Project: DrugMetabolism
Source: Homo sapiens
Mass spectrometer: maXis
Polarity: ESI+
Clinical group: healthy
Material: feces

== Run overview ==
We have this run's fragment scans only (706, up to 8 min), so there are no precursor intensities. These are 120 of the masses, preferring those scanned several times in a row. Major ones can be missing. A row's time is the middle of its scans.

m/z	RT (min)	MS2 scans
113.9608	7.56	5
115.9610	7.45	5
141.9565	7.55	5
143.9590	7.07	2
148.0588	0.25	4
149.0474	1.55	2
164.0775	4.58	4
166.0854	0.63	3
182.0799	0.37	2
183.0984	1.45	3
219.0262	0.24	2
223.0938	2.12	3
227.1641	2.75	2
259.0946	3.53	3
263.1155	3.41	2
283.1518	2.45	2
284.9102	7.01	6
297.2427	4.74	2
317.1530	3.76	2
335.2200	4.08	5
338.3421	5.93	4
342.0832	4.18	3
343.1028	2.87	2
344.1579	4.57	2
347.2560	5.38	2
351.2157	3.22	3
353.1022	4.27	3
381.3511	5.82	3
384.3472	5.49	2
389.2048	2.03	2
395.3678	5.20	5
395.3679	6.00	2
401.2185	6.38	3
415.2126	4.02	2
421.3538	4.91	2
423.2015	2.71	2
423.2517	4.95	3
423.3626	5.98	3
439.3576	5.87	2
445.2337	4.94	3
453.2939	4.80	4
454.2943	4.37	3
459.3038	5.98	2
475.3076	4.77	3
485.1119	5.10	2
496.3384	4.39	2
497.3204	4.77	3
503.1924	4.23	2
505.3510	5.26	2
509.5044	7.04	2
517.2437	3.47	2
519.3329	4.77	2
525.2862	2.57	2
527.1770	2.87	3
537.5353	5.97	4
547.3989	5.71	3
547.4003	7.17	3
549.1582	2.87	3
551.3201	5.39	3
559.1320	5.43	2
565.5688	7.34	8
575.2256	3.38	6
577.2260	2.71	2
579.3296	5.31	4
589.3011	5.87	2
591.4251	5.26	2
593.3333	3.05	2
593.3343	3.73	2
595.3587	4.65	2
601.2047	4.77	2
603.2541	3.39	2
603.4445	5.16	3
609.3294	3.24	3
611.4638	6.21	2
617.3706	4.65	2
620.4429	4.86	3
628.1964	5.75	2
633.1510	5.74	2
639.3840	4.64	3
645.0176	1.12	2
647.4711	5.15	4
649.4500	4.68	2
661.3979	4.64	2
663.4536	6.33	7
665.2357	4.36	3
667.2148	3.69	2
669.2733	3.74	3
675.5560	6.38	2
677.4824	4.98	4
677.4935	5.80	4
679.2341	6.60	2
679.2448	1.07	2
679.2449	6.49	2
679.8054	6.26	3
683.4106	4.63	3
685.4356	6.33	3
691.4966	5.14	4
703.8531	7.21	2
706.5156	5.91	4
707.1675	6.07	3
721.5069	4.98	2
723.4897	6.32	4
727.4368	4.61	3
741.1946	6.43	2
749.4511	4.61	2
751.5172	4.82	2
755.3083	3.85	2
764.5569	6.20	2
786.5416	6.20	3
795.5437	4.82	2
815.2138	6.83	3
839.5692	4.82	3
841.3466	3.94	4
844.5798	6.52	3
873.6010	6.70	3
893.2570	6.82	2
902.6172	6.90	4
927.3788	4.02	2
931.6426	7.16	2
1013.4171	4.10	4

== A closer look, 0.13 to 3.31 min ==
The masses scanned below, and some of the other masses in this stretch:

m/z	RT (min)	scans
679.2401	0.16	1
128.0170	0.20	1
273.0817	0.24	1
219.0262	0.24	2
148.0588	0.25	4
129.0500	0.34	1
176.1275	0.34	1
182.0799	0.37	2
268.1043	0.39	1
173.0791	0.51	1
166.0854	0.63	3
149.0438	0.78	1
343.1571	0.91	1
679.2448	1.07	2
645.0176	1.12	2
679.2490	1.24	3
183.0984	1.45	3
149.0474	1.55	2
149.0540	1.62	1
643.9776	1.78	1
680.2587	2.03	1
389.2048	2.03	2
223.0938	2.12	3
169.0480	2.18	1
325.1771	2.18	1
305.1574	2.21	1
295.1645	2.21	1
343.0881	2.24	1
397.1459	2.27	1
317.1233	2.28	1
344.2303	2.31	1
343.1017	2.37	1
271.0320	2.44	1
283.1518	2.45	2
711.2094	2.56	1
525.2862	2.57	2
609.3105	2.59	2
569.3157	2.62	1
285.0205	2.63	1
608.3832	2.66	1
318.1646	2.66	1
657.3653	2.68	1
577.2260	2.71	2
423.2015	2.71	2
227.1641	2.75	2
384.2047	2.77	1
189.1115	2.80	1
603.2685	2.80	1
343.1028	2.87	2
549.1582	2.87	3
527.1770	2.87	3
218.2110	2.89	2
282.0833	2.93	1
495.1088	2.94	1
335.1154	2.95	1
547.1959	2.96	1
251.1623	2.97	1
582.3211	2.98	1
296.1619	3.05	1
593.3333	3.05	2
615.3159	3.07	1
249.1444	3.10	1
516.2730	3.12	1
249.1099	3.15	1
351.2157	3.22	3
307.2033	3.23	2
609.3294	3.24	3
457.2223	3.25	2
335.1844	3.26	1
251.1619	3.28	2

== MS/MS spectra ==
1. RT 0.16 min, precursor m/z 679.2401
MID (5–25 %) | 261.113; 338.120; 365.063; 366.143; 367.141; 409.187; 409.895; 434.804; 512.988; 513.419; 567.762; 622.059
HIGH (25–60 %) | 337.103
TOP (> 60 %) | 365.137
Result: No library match. Tentative formulas, best first: C36H39O13+ 0.20; C29H43O18+ 0.12.

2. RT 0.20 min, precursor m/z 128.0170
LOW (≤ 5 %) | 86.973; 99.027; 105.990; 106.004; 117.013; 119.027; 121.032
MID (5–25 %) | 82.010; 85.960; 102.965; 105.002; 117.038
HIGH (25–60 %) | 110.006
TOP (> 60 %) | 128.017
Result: Ion formula C5H6NOS+; adduct and structure open. A better scan would help confirm this.

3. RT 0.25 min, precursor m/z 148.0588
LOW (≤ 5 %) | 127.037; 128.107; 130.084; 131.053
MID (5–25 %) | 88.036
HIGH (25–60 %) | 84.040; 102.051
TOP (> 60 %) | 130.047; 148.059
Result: Best ion formula, uncertain: C5H10NO4+. A better scan would help confirm this.

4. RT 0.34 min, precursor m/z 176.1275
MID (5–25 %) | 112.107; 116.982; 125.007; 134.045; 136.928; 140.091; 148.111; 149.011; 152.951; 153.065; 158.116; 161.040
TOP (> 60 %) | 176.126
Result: Best ion formula, uncertain: C8H18NO3+. A better scan would help confirm this.

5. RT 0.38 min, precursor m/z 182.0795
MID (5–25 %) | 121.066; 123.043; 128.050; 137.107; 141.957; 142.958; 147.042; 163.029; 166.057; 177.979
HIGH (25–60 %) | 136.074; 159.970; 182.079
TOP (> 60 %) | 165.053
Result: Likely Tyrosine, NC(Cc1ccc(O)cc1)C(=O)O (C9H11NO3, [M+H]+). Class: Carboxylic acids and derivatives.
Chance of each structure for C9H11NO3 [M+H]+: Tyrosine, NC(Cc1ccc(O)cc1)C(=O)O (0.77); not listed (0.23)
Assigned peaks: 182.079 = precursor; 165.053 = C9H9O3+ loss of NH3; 147.042 = C9H7O2+ loss of H2O + NH3; 136.074 = C8H10NO+ tyrosine immonium; 128.050 = C9H6N+ loss of 3 H2O; 123.043 = C7H7O2+ loss of C2H5NO; 121.066 = C8H9O+ loss of CH3NO2

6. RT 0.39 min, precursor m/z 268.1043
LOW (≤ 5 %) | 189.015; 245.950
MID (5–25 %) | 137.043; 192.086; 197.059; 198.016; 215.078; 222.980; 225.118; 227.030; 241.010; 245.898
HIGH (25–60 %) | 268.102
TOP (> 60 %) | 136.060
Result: Ion C10H14N5O4+, likely [M+H]+ of C10H13N5O4; structure open. A better scan would help confirm this.
Chance of each structure for C10H13N5O4 [M+H]+: Adenosine, Nc1ncnc2c1ncn2C1OC(CO)C(O)C1O (0.11); not listed (0.89)
Assigned peaks: 268.102 = precursor; 215.078 = C7H11N4O4+ loss of C3H3N; 192.086 = C8H10N5O+ loss of C2H4O3

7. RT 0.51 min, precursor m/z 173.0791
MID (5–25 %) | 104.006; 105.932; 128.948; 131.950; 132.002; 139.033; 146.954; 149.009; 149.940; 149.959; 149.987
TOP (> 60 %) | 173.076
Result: Best ion formula, uncertain: C6H14NaO4+. Another ion of the same compound would help confirm this.

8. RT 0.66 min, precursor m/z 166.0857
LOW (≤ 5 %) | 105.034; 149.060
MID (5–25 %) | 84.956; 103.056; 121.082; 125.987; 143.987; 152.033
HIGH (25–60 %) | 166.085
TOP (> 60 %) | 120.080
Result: Likely Phenylalanine, NC(Cc1ccccc1)C(=O)O (C9H11NO2, [M+H]+). A better scan would help confirm this.
Chance of each structure for C9H11NO2 [M+H]+: Phenylalanine, NC(Cc1ccccc1)C(=O)O (0.81); not listed (0.19)
Assigned peaks: 166.085 = precursor; 120.080 = C8H10N+ phenylalanine immonium; 105.034 = C7H5O+ loss of C2H7NO

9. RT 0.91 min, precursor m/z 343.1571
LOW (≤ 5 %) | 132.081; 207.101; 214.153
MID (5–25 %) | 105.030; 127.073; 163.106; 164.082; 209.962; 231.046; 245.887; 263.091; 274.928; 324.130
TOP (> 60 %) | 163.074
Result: [M+H]+ of C20H22O5; best candidate, uncertain: Di(propylene glycol) dibenzoate, CC(COCC(C)OC(=O)c1ccccc1)OC(=O)c1ccccc1. A better scan would help confirm this.
Chance of each structure for C20H22O5 [M+H]+: Di(propylene glycol) dibenzoate, CC(COCC(C)OC(=O)c1ccccc1)OC(=O)c1ccccc1 (0.56); 2-(2-benzoyloxypropoxy)propyl benzoate, CC(COC(=O)c1ccccc1)OCC(C)OC(=O)c1ccccc1 (0.10); 3-(3-benzoyloxypropoxy)propyl benzoate, O=C(OCCCOCCCOC(=O)c1ccccc1)c1ccccc1 (0.09); 2-(1-benzoyloxypropan-2-yloxy)propyl benzoate, CC(COC(=O)c1ccccc1)OC(C)COC(=O)c1ccccc1 (0.08); not listed (0.17)
Assigned peaks: 263.091 = C14H15O5+ loss of C6H8; 207.101 = C12H15O3+; 163.074 = C10H11O2+

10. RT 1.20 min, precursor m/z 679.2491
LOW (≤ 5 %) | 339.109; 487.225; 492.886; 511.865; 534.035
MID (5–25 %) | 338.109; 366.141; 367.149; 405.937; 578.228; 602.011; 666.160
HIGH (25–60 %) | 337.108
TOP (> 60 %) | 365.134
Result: Best ion formula, uncertain: C35H35N8O5S+. A better scan would help confirm this.
Chance of each structure for C35H34N8O5S [M+H]+: [C-]#[N+]C(=Cc1cc2c(s1)-c1ccc(N(C)CCOC(=O)NCc3ccc(COc4nc(N)nc5nc[nH]c45)cc3)cc1C2(C)C)C(=O)OC (0.19); COC(=O)C(C#N)=Cc1cc2c(s1)-c1ccc(N(C)CCOC(=O)NCc3ccc(COc4nc(N)nc5nc[nH]c45)cc3)cc1C2(C)C (0.08); not listed (0.73)

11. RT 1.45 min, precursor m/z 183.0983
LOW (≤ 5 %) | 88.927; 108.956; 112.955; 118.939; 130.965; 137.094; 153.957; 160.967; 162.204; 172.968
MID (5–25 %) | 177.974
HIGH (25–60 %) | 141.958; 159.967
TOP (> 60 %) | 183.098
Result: Likely inorganic or metal-containing ion.

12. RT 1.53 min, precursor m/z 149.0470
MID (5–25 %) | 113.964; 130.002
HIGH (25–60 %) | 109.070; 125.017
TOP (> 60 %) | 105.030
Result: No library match. Tentative formulas, best first: C6H5N4O+ 0.19.

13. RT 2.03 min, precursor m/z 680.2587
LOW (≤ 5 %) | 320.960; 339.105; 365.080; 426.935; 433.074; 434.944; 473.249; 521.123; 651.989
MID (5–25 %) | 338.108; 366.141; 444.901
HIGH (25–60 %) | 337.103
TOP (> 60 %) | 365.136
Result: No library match. Tentative formulas, best first: C32H42NO15+ 0.08.

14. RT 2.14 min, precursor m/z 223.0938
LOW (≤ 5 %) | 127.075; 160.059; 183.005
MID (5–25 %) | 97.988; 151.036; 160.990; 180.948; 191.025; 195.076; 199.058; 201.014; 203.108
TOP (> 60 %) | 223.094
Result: Best ion formula, uncertain: C10H16NaO4+. A better scan would help confirm this.

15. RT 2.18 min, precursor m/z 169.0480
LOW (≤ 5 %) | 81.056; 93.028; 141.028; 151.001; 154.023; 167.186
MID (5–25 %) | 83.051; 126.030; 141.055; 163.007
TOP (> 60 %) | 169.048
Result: Ion formula C8H9O4+; adduct and structure open. A better scan would help confirm this.

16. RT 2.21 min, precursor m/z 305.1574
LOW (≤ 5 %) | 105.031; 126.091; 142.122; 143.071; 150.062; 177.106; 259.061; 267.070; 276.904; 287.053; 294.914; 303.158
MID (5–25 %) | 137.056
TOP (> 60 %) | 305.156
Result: Best ion formula, uncertain: C12H26NaO7+. Another ion of the same compound would help confirm this.

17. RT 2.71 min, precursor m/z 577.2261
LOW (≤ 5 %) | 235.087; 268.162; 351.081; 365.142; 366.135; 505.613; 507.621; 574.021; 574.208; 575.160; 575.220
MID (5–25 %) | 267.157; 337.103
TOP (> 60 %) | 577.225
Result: [M+Na]+ of C27H38O12; a weak lead is Ssioriside, COc1cc(CC(CO)C(COC2OCC(O)C(O)C2O)Cc2cc(OC)c(O)c(OC)c2)cc(OC)c1O or something close to it. Another ion of the same compound would help confirm this.
Assigned peaks: 577.225 = precursor; 337.103 = C18H18NaO5+

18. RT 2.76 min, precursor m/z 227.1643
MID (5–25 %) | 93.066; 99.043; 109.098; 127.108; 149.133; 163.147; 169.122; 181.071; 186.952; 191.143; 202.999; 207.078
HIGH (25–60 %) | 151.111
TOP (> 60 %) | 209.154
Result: Ion C13H23O3+, likely [M+H]+ of C13H22O3; structure open.
Assigned peaks: 209.154 = C13H21O2+ loss of H2O; 191.143 = C13H19O+ loss of 2 H2O; 169.122 = C10H17O2+ loss of C3H6O; 163.147 = C12H19+ loss of CH2O2 + H2O; 151.111 = C10H15O+ loss of C3H8O2; 149.133 = C11H17+ loss of C2H6O3; 99.043 = C5H7O2+

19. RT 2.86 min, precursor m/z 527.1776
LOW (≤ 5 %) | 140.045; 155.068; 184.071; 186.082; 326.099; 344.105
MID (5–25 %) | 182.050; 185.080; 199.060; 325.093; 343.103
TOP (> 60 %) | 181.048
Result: [M+H]+ of C24H30O13; a weak lead is COc1cc(C(=O)OCC2OC(Oc3cc(OC)c(OC)c(OC)c3)C(O)C(O)C2O)cc(OC)c1O or something close to it.
Chance of each structure for C24H30O13 [M+H]+: COc1cc(C(=O)OCC2OC(Oc3cc(OC)c(OC)c(OC)c3)C(O)C(O)C2O)cc(OC)c1O (0.12); COc1cc(OC)c(OC2OC(COC(=O)c3cc(OC)c(O)c(OC)c3)C(O)C(O)C2O)c(OC)c1 (in silico) (0.04); not listed (0.84)
Assigned peaks: 343.103 = C15H19O9+; 325.093 = C15H17O8+; 199.060 = C9H11O5+; 185.080 = C9H13O4+; 181.048 = C9H9O4+

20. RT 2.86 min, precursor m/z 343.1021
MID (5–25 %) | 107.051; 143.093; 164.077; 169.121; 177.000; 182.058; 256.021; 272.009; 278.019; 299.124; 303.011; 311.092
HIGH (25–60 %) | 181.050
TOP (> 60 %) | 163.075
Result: Ion C15H19O9+, likely [M+H-H2O]+ of C15H20O10; structure open. A better scan would help confirm this.
Chance of each structure for C15H20O10 [M+H-H2O]+: COc1cc(C(=O)OCC2OC(O)C(O)C(O)C2O)cc(OC)c1O (0.42); Benzoic acid + 1O, 2MeO, O-Hex, COc1cc(C(=O)OC2OC(CO)C(O)C(O)C2O)cc(OC)c1O (0.08); COc1cc(C(=O)OC2C(O)OC(CO)C(O)C2O)cc(OC)c1O (0.04); COc1cc(C(=O)OCC(O)C(O)C(O)C(O)C=O)cc(OC)c1O (in silico) (0.03); not listed (0.43)
Assigned peaks: 181.050 = C9H9O4+; 177.000 = C5H5O7+; 163.075 = C10H11O2+

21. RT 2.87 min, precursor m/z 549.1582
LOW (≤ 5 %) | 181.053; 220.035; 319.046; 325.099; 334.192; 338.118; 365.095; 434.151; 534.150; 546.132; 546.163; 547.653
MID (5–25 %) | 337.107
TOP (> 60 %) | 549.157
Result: Comes out with scan 19, and the two masses fit one molecule, C24H30O13, as [M+H]+ there and [M+Na]+ here. So this ion is probably C24H30NaO13+.
Assigned peaks: 549.157 = precursor; 365.095 = C19H18NaO6+

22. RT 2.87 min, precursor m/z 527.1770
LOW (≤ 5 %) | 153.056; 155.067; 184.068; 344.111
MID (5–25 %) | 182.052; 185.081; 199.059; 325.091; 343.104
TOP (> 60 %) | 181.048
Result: [M+H]+ of C24H30O13; a weak lead is COc1cc(C(=O)OCC2OC(Oc3cc(OC)c(OC)c(OC)c3)C(O)C(O)C2O)cc(OC)c1O or something close to it.
Chance of each structure for C24H30O13 [M+H]+: COc1cc(C(=O)OCC2OC(Oc3cc(OC)c(OC)c(OC)c3)C(O)C(O)C2O)cc(OC)c1O (0.12); COc1cc(OC)c(OC2OC(COC(=O)c3cc(OC)c(O)c(OC)c3)C(O)C(O)C2O)c(OC)c1 (in silico) (0.04); not listed (0.84)
Assigned peaks: 343.104 = C15H19O9+; 325.091 = C15H17O8+; 199.059 = C9H11O5+; 185.081 = C9H13O4+; 181.048 = C9H9O4+

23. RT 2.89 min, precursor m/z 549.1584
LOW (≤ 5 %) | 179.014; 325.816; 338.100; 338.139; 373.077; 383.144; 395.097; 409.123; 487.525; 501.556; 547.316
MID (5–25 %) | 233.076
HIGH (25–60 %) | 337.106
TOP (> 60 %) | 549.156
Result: Elutes with scan 19, and the two masses fit one molecule, C24H30O13, as [M+H]+ there and [M+Na]+ here. The ion is then C24H30NaO13+.
Assigned peaks: 549.156 = precursor; 373.077 = C15H17O11+; 233.076 = C11H14NaO4+

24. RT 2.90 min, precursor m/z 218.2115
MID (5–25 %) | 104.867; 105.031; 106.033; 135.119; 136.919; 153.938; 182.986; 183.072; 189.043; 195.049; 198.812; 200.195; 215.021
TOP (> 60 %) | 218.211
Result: Best ion formula, uncertain: C12H28NO2+. A better scan would help confirm this.

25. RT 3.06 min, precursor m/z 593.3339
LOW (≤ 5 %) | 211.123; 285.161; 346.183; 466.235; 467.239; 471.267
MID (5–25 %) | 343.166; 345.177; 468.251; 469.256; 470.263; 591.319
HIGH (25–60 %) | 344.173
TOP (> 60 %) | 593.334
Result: Ion C33H45N4O6+, likely [M+H]+ of C33H44N4O6; structure open.
Chance of each structure for C33H44N4O6 [M+H]+: CCC1=C(C)C(=O)NC1CC1=NC(=Cc2[nH]c(CC3NC(=O)C(CC)C3C)c(C)c2CCC(=O)O)C(CCC(=O)O)=C1C (in silico) (0.12); CCC=C(C)C(Cc1[nH]c(C=C2N=C(CC3NC(=O)C(C)=C3CC)C(C)=C2CCC(=O)O)c(CCC(=O)O)c1C)NC=O (0.04); not listed (0.84)
Assigned peaks: 593.334 = precursor; 469.256 = C28H37O6+; 467.239 = C28H35O6+; 344.173 = C22H22N3O+

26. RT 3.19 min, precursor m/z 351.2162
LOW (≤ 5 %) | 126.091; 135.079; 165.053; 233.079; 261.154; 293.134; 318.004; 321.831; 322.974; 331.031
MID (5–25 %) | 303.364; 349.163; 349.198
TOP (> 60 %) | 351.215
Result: Best ion formula, uncertain: C18H32NaO5+. A better scan would help confirm this.

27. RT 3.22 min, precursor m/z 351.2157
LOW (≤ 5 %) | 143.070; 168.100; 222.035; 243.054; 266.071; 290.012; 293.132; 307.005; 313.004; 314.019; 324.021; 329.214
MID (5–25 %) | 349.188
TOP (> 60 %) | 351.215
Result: Best ion formula, uncertain: C20H31O5+. A better scan would help confirm this.

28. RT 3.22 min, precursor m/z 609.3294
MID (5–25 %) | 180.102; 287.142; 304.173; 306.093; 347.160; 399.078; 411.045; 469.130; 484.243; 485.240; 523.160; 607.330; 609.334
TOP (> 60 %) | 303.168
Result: Ion C33H45N4O7+, likely [M+H]+ of C33H44N4O7; structure open. Class: Tetrapyrroles and derivatives. A better scan would help confirm this.
Chance of each structure for C33H44N4O7 [M+H]+: CCC1=C(C)C(Cc2[nH]c(Cc3[nH]c(CC4NC(=O)C(C)=C4CCO)c(C)c3CCC(=O)O)c(CCC(=O)O)c2C)NC1=O (0.22); CC=C1C(=O)NC(Cc2[nH]c(Cc3[nH]c(=CC4NC(=O)C(C)C4CC)c(=CO)c3CCC(=O)O)c(CCC(=O)O)c2C)C1C (0.03); CCC1C(=O)NC(Cc2[nH]c(Cc3[nH]c(C=C4NC(=O)C(C)C4CC)c(C)c3CCC(=O)O)c(CCC(=O)O)c2C)C1=CO (0.03); not listed (0.72)
Assigned peaks: 287.142 = C21H19O+; 180.102 = C10H14NO2+

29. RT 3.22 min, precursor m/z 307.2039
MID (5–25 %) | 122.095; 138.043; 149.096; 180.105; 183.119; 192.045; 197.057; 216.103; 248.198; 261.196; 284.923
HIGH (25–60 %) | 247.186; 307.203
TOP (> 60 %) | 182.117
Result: Ion C17H27N2O3+, likely [M+H]+ of C17H26N2O3; structure open.
Assigned peaks: 307.203 = precursor; 261.196 = C16H25N2O+ loss of CH2O2; 248.198 = C16H26NO+ loss of CHNO2; 182.117 = C10H16NO2+; 149.096 = C10H13O+; 122.095 = C8H12N+

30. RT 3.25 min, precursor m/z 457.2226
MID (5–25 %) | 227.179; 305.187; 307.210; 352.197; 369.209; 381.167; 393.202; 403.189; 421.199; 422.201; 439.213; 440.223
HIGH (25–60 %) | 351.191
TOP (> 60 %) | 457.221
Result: Best ion formula, uncertain: C26H33O7+.
Assigned peaks: 457.221 = precursor; 439.213 = C26H31O6+ loss of H2O; 421.199 = C26H29O5+ loss of 2 H2O; 403.189 = C26H27O4+ loss of 3 H2O; 393.202 = C25H29O4+ loss of CH2O2 + H2O; 381.167 = C23H25O5+ loss of C3H8O2; 351.191 = C23H27O3+; 305.187 = C22H25O+; 227.179 = C17H23+

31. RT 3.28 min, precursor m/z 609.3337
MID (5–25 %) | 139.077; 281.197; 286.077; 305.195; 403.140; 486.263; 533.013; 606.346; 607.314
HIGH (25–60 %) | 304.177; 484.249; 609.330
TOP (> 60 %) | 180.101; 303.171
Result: Ion C33H45N4O7+, likely [M+H]+ of C33H44N4O7; structure open. A better scan would help confirm this.
Chance of each structure for C33H44N4O7 [M+H]+: CCC1=C(C)C(Cc2[nH]c(Cc3[nH]c(CC4NC(=O)C(C)=C4CCO)c(C)c3CCC(=O)O)c(CCC(=O)O)c2C)NC1=O (0.22); CC=C1C(=O)NC(Cc2[nH]c(Cc3[nH]c(=CC4NC(=O)C(C)C4CC)c(=CO)c3CCC(=O)O)c(CCC(=O)O)c2C)C1C (0.03); CCC1C(=O)NC(Cc2[nH]c(Cc3[nH]c(C=C4NC(=O)C(C)C4CC)c(C)c3CCC(=O)O)c(CCC(=O)O)c2C)C1=CO (0.03); not listed (0.72)
Assigned peaks: 609.330 = precursor; 486.263 = C31H36NO4+; 484.249 = C31H34NO4+; 180.101 = C10H14NO2+

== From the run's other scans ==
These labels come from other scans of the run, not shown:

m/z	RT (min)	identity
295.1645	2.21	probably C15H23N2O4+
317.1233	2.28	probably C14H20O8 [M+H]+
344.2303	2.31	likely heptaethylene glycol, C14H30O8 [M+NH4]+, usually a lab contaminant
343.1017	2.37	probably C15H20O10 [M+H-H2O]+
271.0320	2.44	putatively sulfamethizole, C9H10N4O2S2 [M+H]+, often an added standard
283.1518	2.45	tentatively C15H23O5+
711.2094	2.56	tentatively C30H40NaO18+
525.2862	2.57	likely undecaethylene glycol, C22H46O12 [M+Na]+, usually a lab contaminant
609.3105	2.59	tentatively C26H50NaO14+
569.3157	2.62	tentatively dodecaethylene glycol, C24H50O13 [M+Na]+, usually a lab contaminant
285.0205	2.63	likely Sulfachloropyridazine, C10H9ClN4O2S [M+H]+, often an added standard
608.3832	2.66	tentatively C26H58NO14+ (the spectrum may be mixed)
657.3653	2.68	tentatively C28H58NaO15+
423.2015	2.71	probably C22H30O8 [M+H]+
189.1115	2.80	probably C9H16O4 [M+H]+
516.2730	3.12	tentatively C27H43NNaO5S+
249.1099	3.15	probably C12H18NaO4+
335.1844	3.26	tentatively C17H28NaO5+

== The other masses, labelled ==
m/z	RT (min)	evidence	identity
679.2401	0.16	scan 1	not assigned
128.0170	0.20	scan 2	probably C5H6NOS+
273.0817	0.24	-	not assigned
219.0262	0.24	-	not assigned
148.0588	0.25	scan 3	tentatively C5H10NO4+
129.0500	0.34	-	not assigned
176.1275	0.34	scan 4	tentatively C8H18NO3+
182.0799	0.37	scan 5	likely Tyrosine, C9H11NO3 [M+H]+
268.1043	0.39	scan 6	probably C10H13N5O4 [M+H]+
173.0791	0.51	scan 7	tentatively C6H14NaO4+
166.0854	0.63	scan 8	likely Phenylalanine, C9H11NO2 [M+H]+
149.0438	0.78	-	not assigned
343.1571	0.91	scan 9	tentatively Di(propylene glycol) dibenzoate, C20H22O5 [M+H]+, usually a lab contaminant
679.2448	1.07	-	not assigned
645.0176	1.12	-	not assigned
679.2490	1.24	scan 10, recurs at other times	tentatively C35H35N8O5S+ (perhaps background, or a peak's tail)
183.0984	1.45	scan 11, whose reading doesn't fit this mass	not assigned
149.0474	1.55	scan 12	not assigned
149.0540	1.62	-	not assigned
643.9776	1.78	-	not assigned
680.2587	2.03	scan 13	not assigned
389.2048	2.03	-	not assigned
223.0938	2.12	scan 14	tentatively C10H16NaO4+
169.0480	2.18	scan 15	probably C8H9O4+
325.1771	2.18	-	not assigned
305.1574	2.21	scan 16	tentatively C12H26NaO7+
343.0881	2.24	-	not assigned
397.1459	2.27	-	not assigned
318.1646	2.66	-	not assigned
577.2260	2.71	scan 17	tentatively Ssioriside or an isomer, C27H38O12 [M+Na]+
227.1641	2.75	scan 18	probably C13H22O3 [M+H]+
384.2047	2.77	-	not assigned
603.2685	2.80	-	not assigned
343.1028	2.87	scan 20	probably C15H20O10 [M+H-H2O]+
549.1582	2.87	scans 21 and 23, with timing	probably [M+Na]+ of the molecule that gives 527.1770 (C24H30O13)
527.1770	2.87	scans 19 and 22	tentatively COc1cc(C(=O)OCC2OC(Oc3cc(OC)c(OC)c(OC)c3)C(O)C(O)C2O)cc(OC)c1O or an isomer, C24H30O13 [M+H]+
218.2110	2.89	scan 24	tentatively C12H28NO2+
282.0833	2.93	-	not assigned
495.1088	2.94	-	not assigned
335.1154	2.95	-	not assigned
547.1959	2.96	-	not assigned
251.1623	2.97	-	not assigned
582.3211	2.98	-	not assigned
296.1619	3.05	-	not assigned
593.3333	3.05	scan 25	probably C33H44N4O6 [M+H]+
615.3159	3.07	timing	probably [M+Na]+ of the molecule that gives 593.3333 (C33H44N4O6)
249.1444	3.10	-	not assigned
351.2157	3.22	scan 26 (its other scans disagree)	tentatively C18H32NaO5+
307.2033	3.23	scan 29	probably C17H26N2O3 [M+H]+
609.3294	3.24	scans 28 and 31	probably C33H44N4O7 [M+H]+
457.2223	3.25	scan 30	tentatively C26H33O7+
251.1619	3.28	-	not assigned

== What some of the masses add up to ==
- At 2.87 min, 2 masses probably come from one molecule, tentatively COc1cc(C(=O)OCC2OC(Oc3cc(OC)c(OC)c(OC)c3)C(O)C(O)C2O)cc(OC)c1O or an isomer (C24H30O13): 527.1770 [M+H]+ and 549.1582 [M+Na]+.
- At 3.05 min, 2 masses probably come from one molecule, C33H44N4O6: 593.3333 [M+H]+ and 615.3159 [M+Na]+.